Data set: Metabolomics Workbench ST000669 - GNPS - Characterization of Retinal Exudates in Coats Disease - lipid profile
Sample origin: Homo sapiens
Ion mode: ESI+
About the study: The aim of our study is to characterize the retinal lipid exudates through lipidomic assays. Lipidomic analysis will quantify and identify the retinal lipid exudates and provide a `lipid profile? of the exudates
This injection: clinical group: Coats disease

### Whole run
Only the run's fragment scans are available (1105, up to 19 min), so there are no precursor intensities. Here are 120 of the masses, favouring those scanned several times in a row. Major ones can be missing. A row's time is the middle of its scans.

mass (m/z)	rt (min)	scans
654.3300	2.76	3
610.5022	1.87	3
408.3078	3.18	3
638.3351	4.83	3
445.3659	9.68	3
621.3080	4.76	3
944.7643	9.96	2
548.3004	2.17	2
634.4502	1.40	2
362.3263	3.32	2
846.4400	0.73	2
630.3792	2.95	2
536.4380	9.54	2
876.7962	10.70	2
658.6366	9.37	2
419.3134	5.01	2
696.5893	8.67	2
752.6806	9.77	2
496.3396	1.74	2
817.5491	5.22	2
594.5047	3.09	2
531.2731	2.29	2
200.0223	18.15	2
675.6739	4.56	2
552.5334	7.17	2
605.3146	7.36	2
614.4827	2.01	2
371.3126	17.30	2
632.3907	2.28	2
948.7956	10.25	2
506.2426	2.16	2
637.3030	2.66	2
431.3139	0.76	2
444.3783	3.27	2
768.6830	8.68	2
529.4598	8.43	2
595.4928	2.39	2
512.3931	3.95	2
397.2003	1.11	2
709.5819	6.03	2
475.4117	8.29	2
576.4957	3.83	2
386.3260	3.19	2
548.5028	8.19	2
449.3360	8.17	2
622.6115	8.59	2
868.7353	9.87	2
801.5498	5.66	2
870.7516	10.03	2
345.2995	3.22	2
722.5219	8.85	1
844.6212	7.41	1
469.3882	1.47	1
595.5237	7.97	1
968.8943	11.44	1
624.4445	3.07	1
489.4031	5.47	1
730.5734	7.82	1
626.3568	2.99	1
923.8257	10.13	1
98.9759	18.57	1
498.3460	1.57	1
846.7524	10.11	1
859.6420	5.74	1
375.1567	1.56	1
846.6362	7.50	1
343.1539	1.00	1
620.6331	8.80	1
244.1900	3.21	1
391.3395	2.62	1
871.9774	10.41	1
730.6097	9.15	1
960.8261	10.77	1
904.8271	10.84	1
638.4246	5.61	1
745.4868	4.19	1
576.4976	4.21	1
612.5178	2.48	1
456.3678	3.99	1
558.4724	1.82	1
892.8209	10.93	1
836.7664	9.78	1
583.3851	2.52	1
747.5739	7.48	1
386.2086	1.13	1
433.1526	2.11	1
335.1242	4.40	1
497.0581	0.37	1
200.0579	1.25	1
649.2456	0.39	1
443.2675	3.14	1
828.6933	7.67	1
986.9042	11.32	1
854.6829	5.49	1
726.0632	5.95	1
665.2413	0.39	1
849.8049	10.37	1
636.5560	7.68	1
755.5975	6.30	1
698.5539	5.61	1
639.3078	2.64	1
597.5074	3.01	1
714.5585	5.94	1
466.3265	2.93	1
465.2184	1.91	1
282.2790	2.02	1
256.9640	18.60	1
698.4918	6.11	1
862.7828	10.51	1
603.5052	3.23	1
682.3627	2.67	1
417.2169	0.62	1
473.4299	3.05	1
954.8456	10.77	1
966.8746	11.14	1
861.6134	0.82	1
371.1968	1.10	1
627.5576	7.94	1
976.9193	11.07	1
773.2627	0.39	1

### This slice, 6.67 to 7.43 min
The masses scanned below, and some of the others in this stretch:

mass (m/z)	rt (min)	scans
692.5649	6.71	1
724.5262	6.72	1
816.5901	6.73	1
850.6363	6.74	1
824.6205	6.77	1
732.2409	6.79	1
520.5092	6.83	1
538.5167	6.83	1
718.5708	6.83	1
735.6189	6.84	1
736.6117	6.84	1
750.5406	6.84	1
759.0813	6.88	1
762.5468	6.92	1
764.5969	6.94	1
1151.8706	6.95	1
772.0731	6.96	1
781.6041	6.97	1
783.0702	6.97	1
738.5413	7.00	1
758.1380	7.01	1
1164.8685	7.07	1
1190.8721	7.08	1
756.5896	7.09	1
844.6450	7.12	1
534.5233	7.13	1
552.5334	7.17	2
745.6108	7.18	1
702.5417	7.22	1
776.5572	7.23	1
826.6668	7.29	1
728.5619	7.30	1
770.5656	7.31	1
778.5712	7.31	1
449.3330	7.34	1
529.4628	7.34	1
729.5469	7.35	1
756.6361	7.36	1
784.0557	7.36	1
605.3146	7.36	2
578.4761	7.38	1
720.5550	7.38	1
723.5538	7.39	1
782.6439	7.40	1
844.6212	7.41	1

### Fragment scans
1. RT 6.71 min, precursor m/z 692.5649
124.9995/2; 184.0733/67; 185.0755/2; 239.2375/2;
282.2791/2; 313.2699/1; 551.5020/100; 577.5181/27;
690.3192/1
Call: Formula candidates: C37H79N3O6P+ 0.11.

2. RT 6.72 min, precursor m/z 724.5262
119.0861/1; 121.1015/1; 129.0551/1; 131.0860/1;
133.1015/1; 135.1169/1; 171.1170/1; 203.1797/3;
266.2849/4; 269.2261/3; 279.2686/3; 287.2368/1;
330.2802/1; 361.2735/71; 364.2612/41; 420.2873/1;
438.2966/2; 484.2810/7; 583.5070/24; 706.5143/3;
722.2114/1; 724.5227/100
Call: A weak lead: PE O-36:5, C41H74NO7P, [M+H]+.
Assigned peaks: 203.1797 C15H23+; 266.2849 C18H36N+; 269.2261 C20H29+; 279.2686 C19H35O+; 361.2735 C23H37O3+; 484.2810 C25H43NO6P+; 583.5070 C39H67O3+; 706.5143 C41H73NO6P+ (loss of H2O); 724.5227 C41H75NO7P+ (precursor)

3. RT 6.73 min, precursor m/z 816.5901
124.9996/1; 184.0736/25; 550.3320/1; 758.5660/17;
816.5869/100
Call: C48H83NO7P+; most likely C48H82NO7P as [M+H]+. No structure assigned. A better scan would help confirm this.
Assigned peaks: 184.0736 C5H15NO4P+; 816.5869 C48H83NO7P+ (precursor)

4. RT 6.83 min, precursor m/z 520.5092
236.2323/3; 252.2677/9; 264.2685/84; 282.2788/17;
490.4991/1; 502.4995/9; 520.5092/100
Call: Composition C34H66NO2+; not identified further.
Assigned peaks: 252.2677 C17H34N+; 264.2685 C18H34N+; 282.2788 C18H36NO+; 502.4995 C34H64NO+ (loss of H2O); 520.5092 C34H66NO2+ (precursor)

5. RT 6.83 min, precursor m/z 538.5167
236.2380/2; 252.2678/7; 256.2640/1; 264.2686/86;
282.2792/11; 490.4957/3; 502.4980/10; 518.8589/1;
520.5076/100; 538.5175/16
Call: ceramide; Cer 18:1;O2/16:0; C34H67NO3; [M+H]+. Double-bond positions are not determined.
Assigned peaks: 252.2678 C17H34N+; 264.2686 C18H34N+; 282.2792 C18H36NO+; 502.4980 C34H64NO+ (loss of 2 H2O); 520.5076 C34H66NO2+ (loss of H2O); 538.5175 C34H68NO3+ (precursor)

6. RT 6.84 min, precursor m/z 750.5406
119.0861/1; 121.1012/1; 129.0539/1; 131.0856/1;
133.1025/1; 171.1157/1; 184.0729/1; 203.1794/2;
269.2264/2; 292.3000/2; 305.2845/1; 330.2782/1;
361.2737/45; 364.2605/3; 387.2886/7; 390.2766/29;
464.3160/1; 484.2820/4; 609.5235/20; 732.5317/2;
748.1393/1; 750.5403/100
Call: C43H77NO7P+; most likely C43H76NO7P as [M+H]+. No structure assigned. Likely class: Glycerophospholipids.
Assigned peaks: 203.1794 C15H23+; 292.3000 C20H38N+; 361.2737 C23H37O3+; 387.2886 C25H39O3+; 484.2820 C25H43NO6P+; 732.5317 C43H75NO6P+ (loss of H2O); 750.5403 C43H77NO7P+ (precursor)

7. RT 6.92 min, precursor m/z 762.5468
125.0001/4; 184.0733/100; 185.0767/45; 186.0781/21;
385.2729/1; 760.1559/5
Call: Tentative composition C44H77NO7P+. Likely class: Glycerophospholipids.
Assigned peaks: 184.0733 C5H15NO4P+

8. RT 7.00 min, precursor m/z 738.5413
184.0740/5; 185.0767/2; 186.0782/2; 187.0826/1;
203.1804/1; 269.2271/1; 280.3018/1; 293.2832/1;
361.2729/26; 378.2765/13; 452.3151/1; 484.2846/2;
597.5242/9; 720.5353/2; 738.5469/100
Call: Composition C42H77NO7P+; not identified further.
Assigned peaks: 184.0740 C5H15NO4P+; 280.3018 C19H38N+; 293.2832 C20H37O+; 361.2729 C23H37O3+; 484.2846 C25H43NO6P+; 597.5242 C40H69O3+; 720.5353 C42H75NO6P+ (loss of H2O); 738.5469 C42H77NO7P+ (precursor)

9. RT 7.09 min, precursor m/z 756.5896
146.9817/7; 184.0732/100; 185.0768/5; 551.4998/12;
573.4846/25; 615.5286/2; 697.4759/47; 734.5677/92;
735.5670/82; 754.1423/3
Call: C43H83NO7P+; most likely C43H82NO7P as [M+H]+. No structure assigned.

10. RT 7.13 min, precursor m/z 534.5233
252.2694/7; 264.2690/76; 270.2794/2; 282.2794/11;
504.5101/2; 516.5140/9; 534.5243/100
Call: Composition C35H68NO2+; not identified further.
Assigned peaks: 252.2694 C17H34N+; 264.2690 C18H34N+; 282.2794 C18H36NO+; 516.5140 C35H66NO+ (loss of H2O); 534.5243 C35H68NO2+ (precursor)

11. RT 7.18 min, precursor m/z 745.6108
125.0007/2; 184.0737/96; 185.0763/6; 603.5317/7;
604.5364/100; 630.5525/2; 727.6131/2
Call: C42H86N2O6P+; most likely C42H85N2O6P as [M+H]+. No structure assigned.
Assigned peaks: 184.0737 C5H15NO4P+

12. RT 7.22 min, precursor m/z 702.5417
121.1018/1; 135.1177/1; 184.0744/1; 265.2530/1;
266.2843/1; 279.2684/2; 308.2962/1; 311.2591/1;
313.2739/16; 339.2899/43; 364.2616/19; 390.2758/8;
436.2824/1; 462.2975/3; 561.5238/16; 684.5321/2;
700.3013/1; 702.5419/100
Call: C39H77NO7P+; most likely C39H76NO7P as [M+H]+. No structure assigned. Likely class: Glycerophospholipids.
Assigned peaks: 279.2684 C19H35O+; 313.2739 C19H37O3+; 339.2899 C21H39O3+; 390.2758 C20H41NO4P+; 462.2975 C23H45NO6P+; 561.5238 C37H69O3+; 684.5321 C39H75NO6P+ (loss of H2O); 702.5419 C39H77NO7P+ (precursor)

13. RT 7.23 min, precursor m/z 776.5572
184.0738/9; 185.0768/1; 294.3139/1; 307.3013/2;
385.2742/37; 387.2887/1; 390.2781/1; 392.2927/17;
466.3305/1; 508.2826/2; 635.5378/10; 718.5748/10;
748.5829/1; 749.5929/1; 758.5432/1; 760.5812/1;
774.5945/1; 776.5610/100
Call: Composition C45H79NO7P+; not identified further.
Assigned peaks: 184.0738 C5H15NO4P+; 307.3013 C21H39O+; 508.2826 C27H43NO6P+; 776.5610 C45H79NO7P+ (precursor)

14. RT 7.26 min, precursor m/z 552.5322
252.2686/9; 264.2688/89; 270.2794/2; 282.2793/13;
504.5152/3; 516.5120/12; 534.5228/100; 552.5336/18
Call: [M+H]+ of Cer 18:1;O2/17:0, C35H69NO3 (rule-based lipid annotation).
Assigned peaks: 252.2686 C17H34N+; 264.2688 C18H34N+; 282.2793 C18H36NO+; 516.5120 C35H66NO+ (loss of 2 H2O); 534.5228 C35H68NO2+ (loss of H2O); 552.5336 C35H70NO3+ (precursor)

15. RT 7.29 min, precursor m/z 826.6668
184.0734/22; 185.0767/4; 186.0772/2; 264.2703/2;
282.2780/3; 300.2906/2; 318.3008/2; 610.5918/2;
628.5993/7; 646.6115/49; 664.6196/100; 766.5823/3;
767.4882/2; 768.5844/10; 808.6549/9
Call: A weak lead: HexCer 42:2;O3, C48H91NO9, [M+H]+.
Assigned peaks: 628.5993 C42H78NO2+; 646.6115 C42H80NO3+; 664.6196 C42H82NO4+

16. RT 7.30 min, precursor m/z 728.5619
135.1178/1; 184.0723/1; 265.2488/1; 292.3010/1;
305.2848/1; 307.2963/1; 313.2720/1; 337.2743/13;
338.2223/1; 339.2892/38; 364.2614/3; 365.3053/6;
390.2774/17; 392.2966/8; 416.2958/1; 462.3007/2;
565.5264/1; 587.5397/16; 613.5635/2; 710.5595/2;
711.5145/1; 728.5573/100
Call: Probably PE O-36:3, C41H78NO7P, as [M+H]+.
Assigned peaks: 337.2743 C21H37O3+; 339.2892 C21H39O3+; 365.3053 C23H41O3+; 392.2966 C27H38NO+; 462.3007 C23H45NO6P+; 587.5397 C39H71O3+; 728.5573 C41H79NO7P+ (precursor)

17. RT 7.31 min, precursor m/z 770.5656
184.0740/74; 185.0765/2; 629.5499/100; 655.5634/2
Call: Composition C43H81NO8P+; not identified further.
Assigned peaks: 184.0740 C5H15NO4P+; 629.5499 C41H73O4+

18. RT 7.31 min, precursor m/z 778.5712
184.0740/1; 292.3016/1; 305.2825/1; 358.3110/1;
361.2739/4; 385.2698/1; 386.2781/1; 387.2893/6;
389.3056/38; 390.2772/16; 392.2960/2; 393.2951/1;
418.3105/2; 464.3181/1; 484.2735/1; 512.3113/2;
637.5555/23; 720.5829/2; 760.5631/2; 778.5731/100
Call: C45H81NO7P+; most likely C45H80NO7P as [M+H]+. No structure assigned.
Assigned peaks: 361.2739 C23H37O3+; 387.2893 C25H39O3+; 389.3056 C25H41O3+; 512.3113 C27H47NO6P+; 637.5555 C43H73O3+; 760.5631 C45H79NO6P+ (loss of H2O); 778.5731 C45H81NO7P+ (precursor)

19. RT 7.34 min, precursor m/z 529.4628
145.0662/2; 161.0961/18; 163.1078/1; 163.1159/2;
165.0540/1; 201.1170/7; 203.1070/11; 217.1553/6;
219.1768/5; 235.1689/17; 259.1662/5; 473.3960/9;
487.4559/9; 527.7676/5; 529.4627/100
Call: Tentative composition C35H61O3+.
Possible structures for C35H60O3 [M+H]+ (probability): CCCCCCCCCCCCCCCCCCOC(=O)C=Cc1cc(C(C)(C)C)c(O)c(C(C)(C)C)c1 0.12; other 0.88
Assigned peaks: 145.0662 C10H9O+; 161.0961 C11H13O+; 165.0540 C9H9O3+; 203.1070 C13H15O2+; 235.1689 C15H23O2+; 473.3960 C31H53O3+ (loss of C4H8); 487.4559 C33H59O2+ (loss of C2H2O); 529.4627 C35H61O3+ (precursor)

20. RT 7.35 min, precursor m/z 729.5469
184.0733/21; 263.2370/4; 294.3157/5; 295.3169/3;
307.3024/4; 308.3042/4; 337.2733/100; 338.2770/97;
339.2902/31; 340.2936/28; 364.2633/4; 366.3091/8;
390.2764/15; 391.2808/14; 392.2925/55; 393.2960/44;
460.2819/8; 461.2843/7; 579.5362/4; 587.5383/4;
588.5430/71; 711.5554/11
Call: Tentative composition C41H78O8P+. This spectrum alone may not be enough to confirm it.
Assigned peaks: 307.3024 C21H39O+; 337.2733 C21H37O3+; 339.2902 C21H39O3+; 587.5383 C39H71O3+

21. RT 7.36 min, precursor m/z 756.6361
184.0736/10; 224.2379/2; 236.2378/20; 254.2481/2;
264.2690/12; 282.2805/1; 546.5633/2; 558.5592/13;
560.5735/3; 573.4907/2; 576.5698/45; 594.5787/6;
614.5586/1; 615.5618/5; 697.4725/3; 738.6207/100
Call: C44H86NO8+; most likely C44H85NO8 as [M+H]+. No structure assigned. Likely class: Sphingolipids.
Assigned peaks: 236.2378 C16H30N+; 264.2690 C18H34N+; 558.5592 C38H72NO+; 576.5698 C38H74NO2+; 594.5787 C38H76NO3+; 615.5618 C37H75O6+; 738.6207 C44H84NO7+ (loss of H2O)

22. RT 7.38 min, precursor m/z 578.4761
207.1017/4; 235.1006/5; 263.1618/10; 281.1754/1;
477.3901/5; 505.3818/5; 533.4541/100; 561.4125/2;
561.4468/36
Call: C35H64NO5+; most likely C35H60O5 as [M+NH4]+. No structure assigned.
Assigned peaks: 207.1017 C12H15O3+; 477.3901 C30H53O4+; 533.4541 C34H61O4+ (loss of CH3NO); 561.4468 C35H61O5+ (loss of NH3)

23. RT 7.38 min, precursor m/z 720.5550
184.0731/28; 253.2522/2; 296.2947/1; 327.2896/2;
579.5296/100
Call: Composition C39H79NO8P+; not identified further.
Assigned peaks: 184.0731 C5H15NO4P+

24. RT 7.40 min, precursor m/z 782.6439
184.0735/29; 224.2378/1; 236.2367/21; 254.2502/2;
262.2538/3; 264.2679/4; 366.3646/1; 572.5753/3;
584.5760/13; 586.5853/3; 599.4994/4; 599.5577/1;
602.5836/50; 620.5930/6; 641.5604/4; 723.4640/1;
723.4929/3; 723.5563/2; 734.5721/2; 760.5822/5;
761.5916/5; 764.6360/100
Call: C46H88NO8+; most likely C46H87NO8 as [M+H]+. No structure assigned.
Assigned peaks: 236.2367 C16H30N+; 584.5760 C40H74NO+; 602.5836 C40H76NO2+; 620.5930 C40H78NO3+; 764.6360 C46H86NO7+ (loss of H2O)

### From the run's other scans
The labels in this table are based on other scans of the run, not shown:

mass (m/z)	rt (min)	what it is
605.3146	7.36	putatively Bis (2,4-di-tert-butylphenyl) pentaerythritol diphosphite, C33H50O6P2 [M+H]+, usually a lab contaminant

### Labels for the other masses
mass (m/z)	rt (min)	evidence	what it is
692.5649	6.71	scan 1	no label
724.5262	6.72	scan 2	tentatively PE O-36:5, C41H74NO7P [M+H]+
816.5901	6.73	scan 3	probably C48H82NO7P [M+H]+
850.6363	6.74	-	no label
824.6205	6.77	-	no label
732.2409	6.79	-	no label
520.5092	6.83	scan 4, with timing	probably [M+H-H2O]+ of the molecule that gives 538.5167 (Cer 18:1;O2/16:0)
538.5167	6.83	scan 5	Cer 18:1;O2/16:0, C34H67NO3 [M+H]+
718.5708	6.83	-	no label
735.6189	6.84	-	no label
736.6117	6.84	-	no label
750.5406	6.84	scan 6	probably C43H76NO7P [M+H]+
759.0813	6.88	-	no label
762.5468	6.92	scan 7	tentatively C44H77NO7P+
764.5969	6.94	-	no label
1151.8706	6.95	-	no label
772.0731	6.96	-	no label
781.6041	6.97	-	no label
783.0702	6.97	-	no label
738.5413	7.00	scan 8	C42H77NO7P+
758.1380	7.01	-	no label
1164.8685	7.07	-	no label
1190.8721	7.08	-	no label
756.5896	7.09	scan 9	probably C43H82NO7P [M+H]+
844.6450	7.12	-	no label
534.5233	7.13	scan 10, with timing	probably [M+H-H2O]+ of the molecule that gives 552.5334 (Cer 18:1;O2/17:0)
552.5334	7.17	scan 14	Cer 18:1;O2/17:0, C35H69NO3 [M+H]+
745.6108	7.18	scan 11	probably C42H85N2O6P [M+H]+
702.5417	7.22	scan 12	probably C39H76NO7P [M+H]+
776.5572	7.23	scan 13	C45H79NO7P+
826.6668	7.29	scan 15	tentatively HexCer 42:2;O3, C48H91NO9 [M+H]+
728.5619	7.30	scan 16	likely PE O-36:3, C41H78NO7P [M+H]+
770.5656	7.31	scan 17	C43H81NO8P+
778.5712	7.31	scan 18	probably C45H80NO7P [M+H]+
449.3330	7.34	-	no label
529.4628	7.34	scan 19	tentatively C35H61O3+
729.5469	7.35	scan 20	tentatively C41H78O8P+
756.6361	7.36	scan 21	probably C44H85NO8 [M+H]+
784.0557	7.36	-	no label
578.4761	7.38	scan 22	probably C35H60O5 [M+NH4]+
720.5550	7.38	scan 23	C39H79NO8P+
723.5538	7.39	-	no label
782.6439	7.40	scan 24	probably C46H87NO8 [M+H]+
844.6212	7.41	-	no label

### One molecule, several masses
- At 6.83 min, 2 masses probably come from one molecule, Cer 18:1;O2/16:0 (C34H67NO3): 538.5167 [M+H]+ and 520.5092 [M+H-H2O]+.
- At 7.17 min, 2 masses probably come from one molecule, Cer 18:1;O2/17:0 (C35H69NO3): 552.5334 [M+H]+ and 534.5233 [M+H-H2O]+.